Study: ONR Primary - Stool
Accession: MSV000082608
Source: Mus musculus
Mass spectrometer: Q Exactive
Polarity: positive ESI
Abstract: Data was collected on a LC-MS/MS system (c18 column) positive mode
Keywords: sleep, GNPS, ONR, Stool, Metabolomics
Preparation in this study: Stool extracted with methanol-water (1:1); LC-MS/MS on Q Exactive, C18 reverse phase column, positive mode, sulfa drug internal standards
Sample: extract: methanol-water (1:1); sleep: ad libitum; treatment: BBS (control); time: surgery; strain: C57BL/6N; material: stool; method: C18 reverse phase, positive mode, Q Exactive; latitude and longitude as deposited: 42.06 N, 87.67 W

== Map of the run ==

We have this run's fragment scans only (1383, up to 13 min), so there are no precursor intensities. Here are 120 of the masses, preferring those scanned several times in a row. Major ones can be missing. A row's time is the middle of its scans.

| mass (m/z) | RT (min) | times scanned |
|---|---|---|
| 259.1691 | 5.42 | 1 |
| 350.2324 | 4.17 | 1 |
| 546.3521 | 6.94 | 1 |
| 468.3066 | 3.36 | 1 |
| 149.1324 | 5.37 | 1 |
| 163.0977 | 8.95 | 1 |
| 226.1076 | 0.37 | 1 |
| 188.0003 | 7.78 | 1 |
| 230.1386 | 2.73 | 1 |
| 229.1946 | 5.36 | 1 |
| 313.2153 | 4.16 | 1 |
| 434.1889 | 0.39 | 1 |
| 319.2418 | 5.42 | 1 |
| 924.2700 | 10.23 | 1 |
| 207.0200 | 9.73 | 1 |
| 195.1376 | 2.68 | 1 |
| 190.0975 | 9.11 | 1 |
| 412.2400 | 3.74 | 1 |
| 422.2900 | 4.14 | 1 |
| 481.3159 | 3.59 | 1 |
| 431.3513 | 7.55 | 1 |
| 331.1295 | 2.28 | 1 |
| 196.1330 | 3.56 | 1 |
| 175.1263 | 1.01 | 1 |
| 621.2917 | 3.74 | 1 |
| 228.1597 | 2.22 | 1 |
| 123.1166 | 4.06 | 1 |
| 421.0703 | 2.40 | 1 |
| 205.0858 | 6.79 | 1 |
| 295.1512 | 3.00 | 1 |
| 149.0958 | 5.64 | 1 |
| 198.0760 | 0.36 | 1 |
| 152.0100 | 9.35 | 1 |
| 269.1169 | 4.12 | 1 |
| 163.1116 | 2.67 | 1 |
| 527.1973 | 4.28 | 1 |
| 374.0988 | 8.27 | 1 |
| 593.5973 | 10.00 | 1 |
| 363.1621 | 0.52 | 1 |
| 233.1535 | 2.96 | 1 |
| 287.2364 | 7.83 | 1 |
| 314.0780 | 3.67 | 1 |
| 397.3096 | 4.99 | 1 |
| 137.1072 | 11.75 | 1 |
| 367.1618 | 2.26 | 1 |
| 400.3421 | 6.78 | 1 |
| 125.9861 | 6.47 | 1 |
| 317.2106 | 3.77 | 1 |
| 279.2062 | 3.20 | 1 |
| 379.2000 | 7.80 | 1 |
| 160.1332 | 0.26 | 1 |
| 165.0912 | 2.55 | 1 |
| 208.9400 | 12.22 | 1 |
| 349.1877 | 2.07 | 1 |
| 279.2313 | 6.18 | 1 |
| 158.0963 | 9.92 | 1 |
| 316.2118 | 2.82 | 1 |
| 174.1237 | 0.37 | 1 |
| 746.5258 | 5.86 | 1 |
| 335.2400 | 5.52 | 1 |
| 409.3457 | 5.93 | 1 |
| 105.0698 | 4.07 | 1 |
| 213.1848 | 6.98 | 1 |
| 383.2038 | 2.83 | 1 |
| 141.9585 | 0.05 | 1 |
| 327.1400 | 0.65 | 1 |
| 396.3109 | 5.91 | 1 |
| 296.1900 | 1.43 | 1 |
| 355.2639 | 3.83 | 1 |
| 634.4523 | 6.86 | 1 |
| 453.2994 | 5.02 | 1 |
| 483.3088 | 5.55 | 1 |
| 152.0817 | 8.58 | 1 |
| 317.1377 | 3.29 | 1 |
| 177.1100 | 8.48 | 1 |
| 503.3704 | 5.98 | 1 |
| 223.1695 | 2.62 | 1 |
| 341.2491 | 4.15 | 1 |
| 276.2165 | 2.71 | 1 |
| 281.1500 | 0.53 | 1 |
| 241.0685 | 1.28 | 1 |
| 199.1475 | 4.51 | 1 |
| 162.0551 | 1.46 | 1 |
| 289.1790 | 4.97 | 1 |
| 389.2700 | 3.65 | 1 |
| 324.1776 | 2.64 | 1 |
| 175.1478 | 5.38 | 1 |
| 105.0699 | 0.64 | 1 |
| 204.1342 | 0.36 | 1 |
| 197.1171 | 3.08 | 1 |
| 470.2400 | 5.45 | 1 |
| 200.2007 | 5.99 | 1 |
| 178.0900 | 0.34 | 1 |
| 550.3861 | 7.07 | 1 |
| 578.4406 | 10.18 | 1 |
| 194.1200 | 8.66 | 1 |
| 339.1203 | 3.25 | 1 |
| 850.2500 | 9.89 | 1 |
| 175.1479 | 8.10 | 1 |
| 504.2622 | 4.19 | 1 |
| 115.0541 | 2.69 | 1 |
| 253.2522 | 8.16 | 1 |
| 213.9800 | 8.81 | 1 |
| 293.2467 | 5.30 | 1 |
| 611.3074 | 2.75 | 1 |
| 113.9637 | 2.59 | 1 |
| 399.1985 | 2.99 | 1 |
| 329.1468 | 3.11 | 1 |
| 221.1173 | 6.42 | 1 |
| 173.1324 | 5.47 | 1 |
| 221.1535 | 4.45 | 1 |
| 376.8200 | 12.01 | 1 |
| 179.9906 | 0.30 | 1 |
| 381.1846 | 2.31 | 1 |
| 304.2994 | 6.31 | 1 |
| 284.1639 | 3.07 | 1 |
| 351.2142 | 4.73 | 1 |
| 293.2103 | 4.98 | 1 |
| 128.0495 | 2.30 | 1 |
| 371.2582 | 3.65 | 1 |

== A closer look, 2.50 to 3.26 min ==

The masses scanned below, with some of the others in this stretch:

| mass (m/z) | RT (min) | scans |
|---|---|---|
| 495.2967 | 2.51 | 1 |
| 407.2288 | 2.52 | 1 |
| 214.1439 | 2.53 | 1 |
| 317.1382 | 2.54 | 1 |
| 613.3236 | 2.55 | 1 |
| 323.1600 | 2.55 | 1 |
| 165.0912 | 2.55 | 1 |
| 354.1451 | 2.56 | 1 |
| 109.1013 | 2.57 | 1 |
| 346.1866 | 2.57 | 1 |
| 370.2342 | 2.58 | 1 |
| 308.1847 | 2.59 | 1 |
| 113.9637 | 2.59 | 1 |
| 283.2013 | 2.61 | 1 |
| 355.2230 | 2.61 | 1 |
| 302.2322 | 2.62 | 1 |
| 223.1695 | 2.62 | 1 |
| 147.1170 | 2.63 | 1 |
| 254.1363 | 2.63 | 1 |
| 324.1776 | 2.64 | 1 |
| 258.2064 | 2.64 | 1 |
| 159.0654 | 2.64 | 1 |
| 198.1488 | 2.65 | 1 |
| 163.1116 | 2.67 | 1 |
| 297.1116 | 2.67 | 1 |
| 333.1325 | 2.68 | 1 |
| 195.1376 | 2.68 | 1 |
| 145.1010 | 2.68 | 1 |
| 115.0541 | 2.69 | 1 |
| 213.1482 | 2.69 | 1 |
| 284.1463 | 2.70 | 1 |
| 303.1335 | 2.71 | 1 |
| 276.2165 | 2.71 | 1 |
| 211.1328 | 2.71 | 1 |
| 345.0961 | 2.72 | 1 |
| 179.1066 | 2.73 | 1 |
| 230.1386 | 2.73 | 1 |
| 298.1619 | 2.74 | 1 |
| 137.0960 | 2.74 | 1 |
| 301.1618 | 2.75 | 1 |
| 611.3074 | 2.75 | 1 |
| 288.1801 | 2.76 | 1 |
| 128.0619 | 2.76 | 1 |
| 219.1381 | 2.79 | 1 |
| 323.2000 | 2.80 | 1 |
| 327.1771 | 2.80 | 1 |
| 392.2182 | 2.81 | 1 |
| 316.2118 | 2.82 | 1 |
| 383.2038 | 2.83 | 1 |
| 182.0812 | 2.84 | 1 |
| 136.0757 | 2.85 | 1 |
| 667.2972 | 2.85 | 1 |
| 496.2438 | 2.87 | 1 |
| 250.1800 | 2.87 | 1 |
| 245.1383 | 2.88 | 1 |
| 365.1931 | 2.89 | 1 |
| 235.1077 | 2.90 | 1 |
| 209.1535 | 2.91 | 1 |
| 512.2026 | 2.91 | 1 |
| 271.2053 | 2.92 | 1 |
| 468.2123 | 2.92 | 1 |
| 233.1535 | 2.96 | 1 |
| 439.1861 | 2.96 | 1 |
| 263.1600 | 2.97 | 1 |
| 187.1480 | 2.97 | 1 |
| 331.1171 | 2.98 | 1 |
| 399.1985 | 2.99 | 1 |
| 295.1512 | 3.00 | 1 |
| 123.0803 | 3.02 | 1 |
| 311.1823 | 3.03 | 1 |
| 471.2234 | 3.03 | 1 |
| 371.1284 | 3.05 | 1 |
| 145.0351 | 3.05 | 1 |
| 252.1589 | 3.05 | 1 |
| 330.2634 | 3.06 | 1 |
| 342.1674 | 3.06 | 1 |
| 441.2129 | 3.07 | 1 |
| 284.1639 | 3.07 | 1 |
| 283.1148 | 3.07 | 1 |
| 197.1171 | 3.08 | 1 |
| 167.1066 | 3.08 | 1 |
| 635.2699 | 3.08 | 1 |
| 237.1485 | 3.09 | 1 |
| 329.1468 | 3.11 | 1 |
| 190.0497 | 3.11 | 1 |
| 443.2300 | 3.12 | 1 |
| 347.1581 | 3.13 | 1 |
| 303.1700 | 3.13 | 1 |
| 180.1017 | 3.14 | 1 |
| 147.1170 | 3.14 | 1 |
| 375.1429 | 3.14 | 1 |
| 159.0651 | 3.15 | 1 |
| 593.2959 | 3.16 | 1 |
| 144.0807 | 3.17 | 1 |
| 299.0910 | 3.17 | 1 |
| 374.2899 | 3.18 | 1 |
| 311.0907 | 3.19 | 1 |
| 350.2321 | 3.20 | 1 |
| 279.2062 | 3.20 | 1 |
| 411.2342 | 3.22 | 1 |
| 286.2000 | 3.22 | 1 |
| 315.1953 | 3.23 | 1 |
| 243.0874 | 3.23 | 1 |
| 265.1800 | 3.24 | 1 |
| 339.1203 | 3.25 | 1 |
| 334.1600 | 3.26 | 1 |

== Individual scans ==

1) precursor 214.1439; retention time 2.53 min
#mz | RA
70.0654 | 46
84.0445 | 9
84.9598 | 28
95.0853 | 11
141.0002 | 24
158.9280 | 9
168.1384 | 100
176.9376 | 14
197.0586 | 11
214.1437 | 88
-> The ion is C11H20NO3+. A better scan would help confirm this.
Peaks:
214.1437: precursor
168.1384: C10H18NO+ (CH2O2 lost)
95.0853: C7H11+
84.0445: C4H6NO+
70.0654: C4H8N+

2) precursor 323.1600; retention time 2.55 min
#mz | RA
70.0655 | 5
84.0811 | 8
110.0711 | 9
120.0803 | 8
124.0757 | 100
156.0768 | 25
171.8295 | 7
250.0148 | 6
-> Low-mass fragments fit 156.0768 C6H10N3O2+, 124.0757 C7H10NO+, 120.0803 C8H10N+, 110.0711 C5H8N3+, 84.0811 C5H10N+, 70.0655 C4H8N+.

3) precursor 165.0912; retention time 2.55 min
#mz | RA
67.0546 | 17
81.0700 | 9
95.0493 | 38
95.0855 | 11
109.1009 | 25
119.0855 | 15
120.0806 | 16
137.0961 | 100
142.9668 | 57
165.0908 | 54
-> Precursor loses CO to 137.0961, CH2O2 to 119.0855. Low-mass fragments fit 137.0961 C9H13O+, 120.0806 C8H10N+, 119.0855 C9H11+, 109.1009 C8H13+, 95.0855 C7H11+, 95.0493 C6H7O+, 81.0700 C6H9+, 67.0546 C5H7+.

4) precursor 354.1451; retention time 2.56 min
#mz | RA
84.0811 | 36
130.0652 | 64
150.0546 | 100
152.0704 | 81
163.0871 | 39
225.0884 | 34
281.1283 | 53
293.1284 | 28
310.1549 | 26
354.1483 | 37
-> Ion C19H20N3O4+, likely [M+H]+ of C19H19N3O4; structure open.
Chance of each structure for C19H19N3O4 [M+H]+:
Cc1ncc(CO)c(C2NC(C(=O)O)Cc3c2[nH]c2ccccc32)c1O (0.46)
Cc1ncc(CO)c(C=NC(Cc2c[nH]c3ccccc23)C(=O)O)c1O (0.09)
O=C(O)C1=CC(=CC=NC(Cc2c[nH]c3ccccc23)C(=O)O)CCN1 (0.03)
something else (0.42)
Peaks:
354.1483: precursor
310.1549: C18H20N3O2+ (CO2 lost)
293.1284: C18H17N2O2+ (CH3NO2 lost)
281.1283: C17H17N2O2+ (C2H3NO2 lost)
163.0871: C9H11N2O+
152.0704: C8H10NO2+
150.0546: C8H8NO2+
130.0652: C9H8N+
84.0811: C5H10N+

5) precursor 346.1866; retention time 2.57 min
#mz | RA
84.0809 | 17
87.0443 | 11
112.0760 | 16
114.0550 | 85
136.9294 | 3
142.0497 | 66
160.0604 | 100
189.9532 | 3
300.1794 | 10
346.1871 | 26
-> Low-mass fragments fit 142.0497 C6H8NO3+, 114.0550 C5H8NO2+, 112.0760 C6H10NO+, 87.0443 C4H7O2+, 84.0809 C5H10N+.

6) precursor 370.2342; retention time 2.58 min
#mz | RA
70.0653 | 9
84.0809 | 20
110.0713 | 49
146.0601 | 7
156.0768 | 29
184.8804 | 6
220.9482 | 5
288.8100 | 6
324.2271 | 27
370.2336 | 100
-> Best ion formula, uncertain: C18H32N3O5+.
Peaks:
370.2336: precursor
324.2271: C17H30N3O3+ (CH2O2 lost)
156.0768: C6H10N3O2+
146.0601: C9H8NO+
110.0713: C5H8N3+
84.0809: C5H10N+
70.0653: C4H8N+

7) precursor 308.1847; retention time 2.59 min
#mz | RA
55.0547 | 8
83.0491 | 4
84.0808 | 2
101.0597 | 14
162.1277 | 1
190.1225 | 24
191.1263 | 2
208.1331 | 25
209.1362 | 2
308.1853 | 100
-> Best ion formula, uncertain: C17H26NO4+.
Peaks:
308.1853: precursor
208.1331: C12H18NO2+
190.1225: C12H16NO+
101.0597: C5H9O2+
84.0808: C5H10N+
83.0491: C5H7O+
55.0547: C4H7+

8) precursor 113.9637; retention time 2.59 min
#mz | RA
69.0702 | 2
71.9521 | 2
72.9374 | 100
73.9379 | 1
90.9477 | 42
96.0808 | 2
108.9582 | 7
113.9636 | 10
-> Likely iron adduct ion: FeC2H4NO+.

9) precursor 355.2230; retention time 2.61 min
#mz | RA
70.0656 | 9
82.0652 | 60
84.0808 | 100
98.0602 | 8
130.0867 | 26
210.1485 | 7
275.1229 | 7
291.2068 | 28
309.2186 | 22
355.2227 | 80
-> Best ion formula, uncertain: C18H31N2O5+. A better scan would help confirm this.
Peaks:
355.2227: precursor
291.2068: C17H27N2O2+ (CH2O2 + H2O lost)
210.1485: C12H20NO2+
130.0867: C6H12NO2+
98.0602: C5H8NO+
84.0808: C5H10N+
82.0652: C5H8N+
70.0656: C4H8N+

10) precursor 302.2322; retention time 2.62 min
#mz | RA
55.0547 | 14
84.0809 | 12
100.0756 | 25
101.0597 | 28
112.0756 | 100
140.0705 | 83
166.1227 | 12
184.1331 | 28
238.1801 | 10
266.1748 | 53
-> Best ion formula, uncertain: C16H32NO4+.
Peaks:
238.1801: C14H24NO2+
184.1331: C10H18NO2+
166.1227: C10H16NO+
140.0705: C7H10NO2+
112.0756: C6H10NO+
101.0597: C5H9O2+
100.0756: C5H10NO+
84.0809: C5H10N+
55.0547: C4H7+

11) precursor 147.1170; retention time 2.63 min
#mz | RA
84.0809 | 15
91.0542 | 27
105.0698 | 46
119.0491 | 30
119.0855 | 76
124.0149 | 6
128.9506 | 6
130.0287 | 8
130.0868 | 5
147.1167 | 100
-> Precursor loses C2H4 to 119.0855, C3H6 to 105.0698, C4H8 to 91.0542. Low-mass fragments fit 119.0855 C9H11+, 105.0698 C8H9+, 91.0542 C7H7+.

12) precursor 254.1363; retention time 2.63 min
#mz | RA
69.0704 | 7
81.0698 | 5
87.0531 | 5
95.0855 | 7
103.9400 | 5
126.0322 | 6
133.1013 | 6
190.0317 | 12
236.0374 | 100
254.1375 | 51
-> The ion is C11H21NNaO4+. This ion alone may not settle the call. Much of the strong signal is not assigned to this ion.

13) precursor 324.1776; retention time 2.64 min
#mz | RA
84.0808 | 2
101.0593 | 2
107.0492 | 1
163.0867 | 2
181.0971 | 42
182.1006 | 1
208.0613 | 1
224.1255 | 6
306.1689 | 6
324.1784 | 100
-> Best ion formula, uncertain: C15H27NNaO5+. A better scan would help confirm this.

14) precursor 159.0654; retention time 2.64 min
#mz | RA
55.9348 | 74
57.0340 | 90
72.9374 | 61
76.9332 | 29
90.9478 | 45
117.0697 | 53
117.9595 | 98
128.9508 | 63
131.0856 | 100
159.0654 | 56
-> Low-mass fragments fit 57.0340 C3H5O+.

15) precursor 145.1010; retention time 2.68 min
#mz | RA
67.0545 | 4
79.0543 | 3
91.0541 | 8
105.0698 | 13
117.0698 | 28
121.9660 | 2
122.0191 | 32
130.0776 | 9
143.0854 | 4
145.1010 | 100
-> The ion is C11H13+. May be an in-source fragment.
Peaks:
145.1010: precursor
130.0776: C10H10+•
117.0698: C9H9+ (C2H4 lost)
105.0698: C8H9+ (C3H4 lost)
91.0541: C7H7+ (C4H6 lost)
79.0543: C6H7+ (C5H6 lost)
67.0545: C5H7+ (C6H6 lost)

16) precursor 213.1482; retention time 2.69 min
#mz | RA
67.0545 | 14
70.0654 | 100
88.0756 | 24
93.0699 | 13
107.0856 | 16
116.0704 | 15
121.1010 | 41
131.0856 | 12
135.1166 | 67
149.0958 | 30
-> Low-mass fragments fit 135.1166 C10H15+, 121.1010 C9H13+, 107.0856 C8H11+, 93.0699 C7H9+, 67.0545 C5H7+.

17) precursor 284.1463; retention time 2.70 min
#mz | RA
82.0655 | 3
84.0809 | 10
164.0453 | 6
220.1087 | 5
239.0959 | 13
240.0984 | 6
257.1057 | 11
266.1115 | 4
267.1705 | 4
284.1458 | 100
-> Best ion formula, uncertain: C12H23NNaO5+. This ion alone may not settle the call.

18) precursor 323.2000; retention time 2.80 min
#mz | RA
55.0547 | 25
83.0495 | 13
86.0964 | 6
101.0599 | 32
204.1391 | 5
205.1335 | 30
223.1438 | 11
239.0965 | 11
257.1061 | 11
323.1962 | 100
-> Low-mass fragments fit 101.0599 C5H9O2+, 86.0964 C5H12N+, 83.0495 C5H7O+, 55.0547 C4H7+.

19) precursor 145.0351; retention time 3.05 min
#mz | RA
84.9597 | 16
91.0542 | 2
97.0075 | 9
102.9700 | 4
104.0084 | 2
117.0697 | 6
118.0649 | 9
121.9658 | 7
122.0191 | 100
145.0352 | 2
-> Unknown.

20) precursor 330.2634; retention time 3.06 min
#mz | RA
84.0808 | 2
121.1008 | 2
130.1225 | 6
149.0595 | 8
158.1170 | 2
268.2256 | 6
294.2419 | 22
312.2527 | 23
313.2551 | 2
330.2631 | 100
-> Ion C18H36NO4+, likely [M+H]+ of C18H35NO4; structure open.
Chance of each structure for C18H35NO4 [M+H]+:
CC1NC(CCCCCCCCCC(O)CC(=O)O)CCC1O (0.06)
CC(O)C1CCC(CCCCCCCCCC(O)CC(=O)O)N1 (0.04)
something else (0.90)
Peaks:
330.2631: precursor
312.2527: C18H34NO3+ (H2O lost)
294.2419: C18H32NO2+ (2 H2O lost)
158.1170: C8H16NO2+
149.0595: C9H9O2+
130.1225: C7H16NO+
121.1008: C9H13+
84.0808: C5H10N+

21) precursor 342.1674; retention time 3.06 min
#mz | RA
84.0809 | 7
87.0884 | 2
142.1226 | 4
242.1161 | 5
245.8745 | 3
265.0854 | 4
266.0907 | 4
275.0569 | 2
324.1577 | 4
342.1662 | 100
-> Best ion formula, uncertain: C18H25NNaO4+.
Peaks:
342.1662: precursor
324.1577: C18H23NNaO3+ (H2O lost)
242.1161: C13H17NNaO2+
142.1226: C8H16NO+
84.0809: C5H10N+

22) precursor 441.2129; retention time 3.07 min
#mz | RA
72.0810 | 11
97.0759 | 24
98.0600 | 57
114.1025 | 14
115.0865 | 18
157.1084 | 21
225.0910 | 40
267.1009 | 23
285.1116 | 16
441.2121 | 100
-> Ion C23H29N4O5+, likely [M+H]+ of C23H28N4O5; structure open.
Chance of each structure for C23H28N4O5 [M+H]+:
N=C(N)NCCCCNC(=O)C1c2cc(CCC(=O)O)ccc2OC1c1ccc(O)cc1 (in silico) (0.13)
N=C(N)NCCCCNC(=O)C1C(c2ccc(O)cc2)C(C(=O)O)C1c1ccc(O)cc1 (in silico) (0.03)
something else (0.84)
Peaks:
441.2121: precursor
285.1116: C17H17O4+
267.1009: C17H15O3+
225.0910: C15H13O2+
157.1084: C6H13N4O+
115.0865: C5H11N2O+
114.1025: C5H12N3+
98.0600: C5H8NO+
97.0759: C5H9N2+
72.0810: C4H10N+

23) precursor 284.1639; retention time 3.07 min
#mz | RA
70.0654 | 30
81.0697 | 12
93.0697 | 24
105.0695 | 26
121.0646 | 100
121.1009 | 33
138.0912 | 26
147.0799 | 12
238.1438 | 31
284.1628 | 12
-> A weak lead: FA 10:4 amide of tyramine, C18H21NO2, [M+H]+.
Peaks:
284.1628: precursor
147.0799: C10H11O+
138.0912: C8H12NO+
121.1009: C9H13+
121.0646: C8H9O+
105.0695: C8H9+
93.0697: C7H9+
81.0697: C6H9+
70.0654: C4H8N+

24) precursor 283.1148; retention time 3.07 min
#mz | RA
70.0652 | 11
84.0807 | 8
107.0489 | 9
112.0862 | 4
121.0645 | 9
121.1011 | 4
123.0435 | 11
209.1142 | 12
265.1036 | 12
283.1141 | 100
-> Precursor loses H2O to 265.1036, C2H2O3 to 209.1142. Candidate ion formulas, none certain: C10H15N6O4+ 0.81. The first would be C10H14N6O4 as [M+H]+. Assuming C10H15N6O4+: peaks explained: 265.1036 C10H13N6O3+, 209.1142 C8H13N6O+, 112.0862 C5H10N3+, 84.0807 C5H10N+, 70.0652 C4H8N+.

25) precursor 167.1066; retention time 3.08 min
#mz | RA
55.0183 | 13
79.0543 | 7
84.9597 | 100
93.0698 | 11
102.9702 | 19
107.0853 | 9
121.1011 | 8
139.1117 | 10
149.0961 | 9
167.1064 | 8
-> The ion is C10H15O2+. Much of the strong signal is not assigned to this ion.

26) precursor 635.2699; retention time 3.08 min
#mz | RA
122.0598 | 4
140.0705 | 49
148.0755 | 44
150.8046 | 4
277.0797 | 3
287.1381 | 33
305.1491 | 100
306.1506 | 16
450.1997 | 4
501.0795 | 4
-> Best ion formula, uncertain: C31H41N2O12+. What was isolated is the M+2 isotope of that ion.

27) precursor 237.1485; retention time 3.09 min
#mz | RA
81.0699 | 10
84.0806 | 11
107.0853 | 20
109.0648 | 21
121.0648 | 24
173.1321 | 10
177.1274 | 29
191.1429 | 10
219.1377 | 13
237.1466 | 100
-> Precursor loses H2O to 219.1377, CH2O2 to 191.1429, C2H4O2 to 177.1274, CH2O2 + H2O to 173.1321. Low-mass fragments fit 173.1321 C13H17+, 121.0648 C8H9O+, 109.0648 C7H9O+, 107.0853 C8H11+, 84.0806 C5H10N+, 81.0699 C6H9+.

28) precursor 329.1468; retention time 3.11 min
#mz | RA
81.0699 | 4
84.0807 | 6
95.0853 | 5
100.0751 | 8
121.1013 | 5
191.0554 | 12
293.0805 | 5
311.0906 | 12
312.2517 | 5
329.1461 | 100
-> Best ion formula, uncertain: C16H22N2NaO4+. This ion alone may not settle the call.
Peaks:
329.1461: precursor
191.0554: C8H10NNaO3+•
121.1013: C9H13+
100.0751: C5H10NO+
95.0853: C7H11+
84.0807: C5H10N+
81.0699: C6H9+

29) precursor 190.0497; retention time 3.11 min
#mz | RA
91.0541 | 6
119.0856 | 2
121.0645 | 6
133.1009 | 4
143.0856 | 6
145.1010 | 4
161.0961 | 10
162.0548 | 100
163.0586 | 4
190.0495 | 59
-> Ion C10H8NO3+, likely [M+H]+ of C10H7NO3; structure open. A better scan would help confirm this.
Chance of each structure for C10H7NO3 [M+H]+:
Kynurenic acid, O=C(O)c1cc(=O)c2ccccc2[nH]1 (0.09)
8-hydroxy-2-quinolinecarboxylic acid, O=C(O)c1ccc2cccc(O)c2n1 (0.08)
8-hydroxy-2-methylquinoline-5,6-dione, Cc1ccc2c(n1)C(O)=CC(=O)C2=O (0.05)
something else (0.78)
Peaks:
190.0495: precursor
162.0548: C9H8NO2+ (CO lost)
91.0541: C7H7+ (C3HNO3 lost)

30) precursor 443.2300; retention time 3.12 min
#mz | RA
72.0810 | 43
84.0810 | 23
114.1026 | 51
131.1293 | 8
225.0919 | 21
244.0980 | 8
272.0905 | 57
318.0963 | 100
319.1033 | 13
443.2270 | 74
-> Best ion formula, uncertain: C23H31N4O5+.
Peaks:
443.2270: precursor
319.1033: C14H15N4O5+
318.0963: C14H14N4O5+•
225.0919: C15H13O2+
131.1293: C5H15N4+
114.1026: C5H12N3+
84.0810: C5H10N+
72.0810: C4H10N+

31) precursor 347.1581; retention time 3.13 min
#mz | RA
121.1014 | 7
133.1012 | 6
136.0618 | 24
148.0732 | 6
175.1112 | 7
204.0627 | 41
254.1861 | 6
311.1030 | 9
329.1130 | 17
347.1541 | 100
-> Low-mass fragments fit 136.0618 C5H6N5+, 133.1012 C10H13+, 121.1014 C9H13+.

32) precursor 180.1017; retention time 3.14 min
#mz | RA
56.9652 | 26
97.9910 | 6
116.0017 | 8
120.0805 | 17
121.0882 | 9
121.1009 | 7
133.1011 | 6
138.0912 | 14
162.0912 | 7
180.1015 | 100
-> The ion is C10H14NO2+.
Peaks:
180.1015: precursor
162.0912: C10H12NO+ (H2O lost)
138.0912: C8H12NO+ (C2H2O lost)
121.1009: C9H13+ (CHNO2 lost)
121.0882: C8H11N+•
120.0805: C8H10N+ (C2H4O2 lost)

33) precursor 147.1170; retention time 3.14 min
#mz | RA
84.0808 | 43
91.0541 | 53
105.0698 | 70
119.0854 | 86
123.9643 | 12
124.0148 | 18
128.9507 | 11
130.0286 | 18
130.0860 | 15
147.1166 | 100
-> Precursor loses C2H4 to 119.0854, C3H6 to 105.0698, C4H8 to 91.0541. Low-mass fragments fit 119.0854 C9H11+, 105.0698 C8H9+, 91.0541 C7H7+.

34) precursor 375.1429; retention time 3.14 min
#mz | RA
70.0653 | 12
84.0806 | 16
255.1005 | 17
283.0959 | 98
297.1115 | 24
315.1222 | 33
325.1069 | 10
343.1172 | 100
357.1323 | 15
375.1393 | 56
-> Precursor loses H2O to 357.1323, CH4O to 343.1172, C2H4O2 to 315.1222. Low-mass fragments fit 84.0806 C5H10N+, 70.0653 C4H8N+.

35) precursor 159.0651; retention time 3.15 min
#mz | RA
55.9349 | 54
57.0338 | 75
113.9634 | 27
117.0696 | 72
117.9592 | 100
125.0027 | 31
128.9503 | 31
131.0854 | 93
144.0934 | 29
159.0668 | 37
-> Low-mass fragments fit 57.0338 C3H5O+.

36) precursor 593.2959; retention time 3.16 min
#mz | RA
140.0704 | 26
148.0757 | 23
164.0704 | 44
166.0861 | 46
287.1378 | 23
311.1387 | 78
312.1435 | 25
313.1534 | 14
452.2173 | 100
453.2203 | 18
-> Ion C32H41N4O7+, likely [M+H]+ of C32H40N4O7; structure open. Class: Tetrapyrroles and derivatives.
Peaks:
452.2173: C25H30N3O5+
313.1534: C18H21N2O3+
311.1387: C18H19N2O3+
287.1378: C16H19N2O3+
166.0861: C9H12NO2+
164.0704: C9H10NO2+
148.0757: C9H10NO+
140.0704: C7H10NO2+

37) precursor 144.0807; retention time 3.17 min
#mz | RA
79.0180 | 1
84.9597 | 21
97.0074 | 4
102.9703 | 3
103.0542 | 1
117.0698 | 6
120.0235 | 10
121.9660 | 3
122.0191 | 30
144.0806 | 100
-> The ion is C10H10N+. This ion alone may not settle the call.

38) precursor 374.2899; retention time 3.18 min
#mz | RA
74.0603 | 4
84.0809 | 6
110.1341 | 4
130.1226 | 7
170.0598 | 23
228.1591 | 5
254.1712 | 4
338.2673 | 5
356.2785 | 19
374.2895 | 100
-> Ion C20H40NO5+, likely [M+H]+ of C20H39NO5; structure open.
Chance of each structure for C20H39NO5 [M+H]+:
CC1CC(C)C(=O)OCC(C)(O)C(O)C(C)N(C)CC(C)CC(C)(O)C1 (0.14)
CCC1OC(=O)C(C)CCCC(O)CC(C)CN(C)C(C)C(O)C1(C)O (0.09)
CC1CN(C)C(C)C(O)C(C)(O)C(C)OC(=O)C(C)CCCC(C)(O)C1 (0.06)
CCC1OC(=O)C(C)CC(C)CC(C)(O)CCCN(C)C(C)C(O)C1O (0.05)
CCC1OC(=O)C(C)CCCC(C)(O)CCCN(C)C(C)C(O)C1(C)O (0.05)
something else (0.61)
Peaks:
374.2895: precursor
356.2785: C20H38NO4+ (H2O lost)
338.2673: C20H36NO3+ (2 H2O lost)
228.1591: C12H22NO3+
130.1226: C7H16NO+
84.0809: C5H10N+
74.0603: C3H8NO+

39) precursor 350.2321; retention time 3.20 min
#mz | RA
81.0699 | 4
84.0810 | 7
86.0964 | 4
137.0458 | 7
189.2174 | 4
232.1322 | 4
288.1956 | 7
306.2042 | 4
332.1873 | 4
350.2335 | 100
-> Best ion formula, uncertain: C20H32NO4+.
Chance of each structure for C20H31NO4 [M+H]+:
COc1ccc(CCOC2CCCCC2N2CCCC2O)cc1OC (0.10)
Vernakalant, COc1ccc(CCOC2CCCCC2N2CCC(O)C2)cc1OC (0.10)
4-[2-[2-(3,4-dimethoxyphenyl)ethoxy]cyclohexyl]morpholine, COc1ccc(CCOC2CCCCC2N2CCOCC2)cc1OC (0.07)
something else (0.73)
Peaks:
350.2335: precursor
288.1956: C18H26NO2+ (C2H6O2 lost)
232.1322: C14H18NO2+
86.0964: C5H12N+
84.0810: C5H10N+
81.0699: C6H9+

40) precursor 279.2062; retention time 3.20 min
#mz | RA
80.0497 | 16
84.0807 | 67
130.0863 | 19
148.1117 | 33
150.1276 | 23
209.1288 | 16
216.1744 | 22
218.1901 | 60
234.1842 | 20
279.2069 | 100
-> Best ion formula, uncertain: C16H27N2O2+. A better scan would help confirm this.
Peaks:
279.2069: precursor
234.1842: C15H24NO+ (CH3NO lost)
218.1901: C15H24N+ (CH3NO2 lost)
216.1744: C15H22N+ (CH5NO2 lost)
209.1288: C11H17N2O2+ (C5H10 lost)
150.1276: C10H16N+
148.1117: C10H14N+
130.0863: C6H12NO2+
84.0807: C5H10N+
80.0497: C5H6N+

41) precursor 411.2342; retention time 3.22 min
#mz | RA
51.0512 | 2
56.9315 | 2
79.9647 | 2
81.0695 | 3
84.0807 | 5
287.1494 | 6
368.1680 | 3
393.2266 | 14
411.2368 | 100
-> Low-mass fragments fit 84.0807 C5H10N+, 81.0695 C6H9+.

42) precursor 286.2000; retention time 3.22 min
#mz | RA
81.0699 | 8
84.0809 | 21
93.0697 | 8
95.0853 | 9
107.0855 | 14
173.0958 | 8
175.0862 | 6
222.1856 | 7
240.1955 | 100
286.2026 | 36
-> Best ion formula, uncertain: C15H28NO4+.
Peaks:
286.2026: precursor
240.1955: C14H26NO2+ (CH2O2 lost)
222.1856: C14H24NO+ (CH2O2 + H2O lost)
173.0958: C12H13O+
107.0855: C8H11+
95.0853: C7H11+
93.0697: C7H9+
84.0809: C5H10N+
81.0699: C6H9+

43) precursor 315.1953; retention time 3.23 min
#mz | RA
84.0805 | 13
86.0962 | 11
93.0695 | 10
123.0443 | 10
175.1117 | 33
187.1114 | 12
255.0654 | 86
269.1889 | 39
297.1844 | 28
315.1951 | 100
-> Precursor loses H2O to 297.1844, CH2O2 to 269.1889. Low-mass fragments fit 123.0443 C7H7O2+, 93.0695 C7H9+, 86.0962 C5H12N+, 84.0805 C5H10N+.

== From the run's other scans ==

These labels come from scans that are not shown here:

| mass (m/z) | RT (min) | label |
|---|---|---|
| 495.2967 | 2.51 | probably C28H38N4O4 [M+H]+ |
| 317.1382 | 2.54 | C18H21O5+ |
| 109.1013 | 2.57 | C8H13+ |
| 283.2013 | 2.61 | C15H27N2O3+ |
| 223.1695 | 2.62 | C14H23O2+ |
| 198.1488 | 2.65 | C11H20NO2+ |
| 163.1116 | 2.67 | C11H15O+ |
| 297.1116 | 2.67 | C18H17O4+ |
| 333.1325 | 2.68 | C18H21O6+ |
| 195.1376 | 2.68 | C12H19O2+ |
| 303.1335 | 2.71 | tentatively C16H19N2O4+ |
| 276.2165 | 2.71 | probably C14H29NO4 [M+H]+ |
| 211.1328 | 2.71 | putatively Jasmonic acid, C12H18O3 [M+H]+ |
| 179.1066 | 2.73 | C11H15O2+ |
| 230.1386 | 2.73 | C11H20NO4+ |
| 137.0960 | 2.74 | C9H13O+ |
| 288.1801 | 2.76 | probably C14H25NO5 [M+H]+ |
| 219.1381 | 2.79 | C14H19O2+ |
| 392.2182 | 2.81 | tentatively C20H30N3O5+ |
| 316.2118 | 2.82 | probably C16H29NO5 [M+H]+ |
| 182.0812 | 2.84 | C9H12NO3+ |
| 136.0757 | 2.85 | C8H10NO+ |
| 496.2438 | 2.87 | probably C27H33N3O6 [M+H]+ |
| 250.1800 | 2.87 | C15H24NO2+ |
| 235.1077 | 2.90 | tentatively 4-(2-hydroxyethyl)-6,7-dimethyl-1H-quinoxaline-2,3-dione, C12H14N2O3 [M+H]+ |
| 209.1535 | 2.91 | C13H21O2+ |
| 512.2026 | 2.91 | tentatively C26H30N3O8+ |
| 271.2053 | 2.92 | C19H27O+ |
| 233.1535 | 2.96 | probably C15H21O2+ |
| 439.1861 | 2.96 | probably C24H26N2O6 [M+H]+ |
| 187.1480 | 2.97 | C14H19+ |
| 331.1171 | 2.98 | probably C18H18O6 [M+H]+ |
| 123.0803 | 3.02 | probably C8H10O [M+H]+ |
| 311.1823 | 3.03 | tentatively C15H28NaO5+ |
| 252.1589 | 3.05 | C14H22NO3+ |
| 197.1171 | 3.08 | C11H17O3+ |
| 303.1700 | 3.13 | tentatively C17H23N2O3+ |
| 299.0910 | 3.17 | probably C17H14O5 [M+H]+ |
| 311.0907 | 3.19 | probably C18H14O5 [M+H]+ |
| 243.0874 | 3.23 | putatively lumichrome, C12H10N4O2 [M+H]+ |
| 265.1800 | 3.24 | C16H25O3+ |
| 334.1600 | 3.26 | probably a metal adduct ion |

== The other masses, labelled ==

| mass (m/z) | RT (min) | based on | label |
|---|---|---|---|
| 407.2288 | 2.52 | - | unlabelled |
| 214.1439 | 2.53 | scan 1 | probably C11H20NO3+ |
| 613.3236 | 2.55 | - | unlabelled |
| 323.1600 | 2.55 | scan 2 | unlabelled |
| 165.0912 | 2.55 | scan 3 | unlabelled |
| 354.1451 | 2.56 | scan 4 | probably C19H19N3O4 [M+H]+ |
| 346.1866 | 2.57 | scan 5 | unlabelled |
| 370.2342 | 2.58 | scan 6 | tentatively C18H32N3O5+ |
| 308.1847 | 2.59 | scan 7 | tentatively C17H26NO4+ |
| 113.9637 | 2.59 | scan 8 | probably an iron adduct ion |
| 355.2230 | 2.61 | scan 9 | tentatively C18H31N2O5+ |
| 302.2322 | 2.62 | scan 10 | tentatively C16H32NO4+ |
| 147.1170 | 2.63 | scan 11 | unlabelled |
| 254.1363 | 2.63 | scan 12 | probably C11H21NNaO4+ (the spectrum may be mixed) |
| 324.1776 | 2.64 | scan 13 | tentatively C15H27NNaO5+ |
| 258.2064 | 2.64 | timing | probably [M+H-H2O]+ of the molecule that gives 276.2165 (C14H29NO4) |
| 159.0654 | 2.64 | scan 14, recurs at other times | unlabelled (perhaps background, or a peak's tail) |
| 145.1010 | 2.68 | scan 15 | C11H13+ |
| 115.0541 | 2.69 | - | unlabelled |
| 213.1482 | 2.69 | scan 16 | unlabelled |
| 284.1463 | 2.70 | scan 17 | tentatively C12H23NNaO5+ |
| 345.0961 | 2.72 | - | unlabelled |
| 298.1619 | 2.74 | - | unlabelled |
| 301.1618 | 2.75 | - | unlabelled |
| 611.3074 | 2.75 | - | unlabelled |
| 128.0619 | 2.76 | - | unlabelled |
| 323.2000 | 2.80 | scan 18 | unlabelled |
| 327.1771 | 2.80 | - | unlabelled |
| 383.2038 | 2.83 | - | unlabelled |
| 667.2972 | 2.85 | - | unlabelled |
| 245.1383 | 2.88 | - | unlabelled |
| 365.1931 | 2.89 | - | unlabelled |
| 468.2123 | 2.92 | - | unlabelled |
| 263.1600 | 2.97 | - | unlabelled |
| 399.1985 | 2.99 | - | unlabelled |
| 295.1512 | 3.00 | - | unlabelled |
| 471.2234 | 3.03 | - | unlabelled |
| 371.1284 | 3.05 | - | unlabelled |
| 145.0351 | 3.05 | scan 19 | unlabelled |
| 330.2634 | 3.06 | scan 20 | probably C18H35NO4 [M+H]+ |
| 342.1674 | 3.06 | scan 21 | tentatively C18H25NNaO4+ |
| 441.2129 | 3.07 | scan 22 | probably C23H28N4O5 [M+H]+ |
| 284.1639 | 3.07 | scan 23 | tentatively FA 10:4 amide of tyramine, C18H21NO2 [M+H]+ |
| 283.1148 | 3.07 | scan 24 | unlabelled |
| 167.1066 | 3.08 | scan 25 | probably C10H15O2+ (the spectrum may be mixed) |
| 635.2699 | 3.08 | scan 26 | perhaps an isotope peak of C31H41N2O12+ |
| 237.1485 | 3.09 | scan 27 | unlabelled |
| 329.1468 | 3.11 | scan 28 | tentatively C16H22N2NaO4+ |
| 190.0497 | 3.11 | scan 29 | probably C10H7NO3 [M+H]+ |
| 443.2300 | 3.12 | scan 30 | tentatively C23H31N4O5+ |
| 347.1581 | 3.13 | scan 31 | unlabelled |
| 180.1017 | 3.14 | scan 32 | C10H14NO2+ |
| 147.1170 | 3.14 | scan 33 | unlabelled |
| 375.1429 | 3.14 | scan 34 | unlabelled |
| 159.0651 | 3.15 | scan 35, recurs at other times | unlabelled (perhaps background, or a peak's tail) |
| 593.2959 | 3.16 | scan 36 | probably C32H40N4O7 [M+H]+ |
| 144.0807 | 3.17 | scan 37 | probably C10H10N+ |
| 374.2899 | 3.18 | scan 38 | probably C20H39NO5 [M+H]+ |
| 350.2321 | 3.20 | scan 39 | tentatively C20H32NO4+ |
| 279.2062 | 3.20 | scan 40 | tentatively C16H27N2O2+ |
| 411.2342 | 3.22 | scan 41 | unlabelled |
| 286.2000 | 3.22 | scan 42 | tentatively C15H28NO4+ |
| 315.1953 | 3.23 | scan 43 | unlabelled |
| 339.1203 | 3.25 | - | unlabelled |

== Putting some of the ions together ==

- At 2.71 min, 2 masses probably come from one molecule, C14H29NO4: 276.2165 [M+H]+ and 258.2064 [M+H-H2O]+.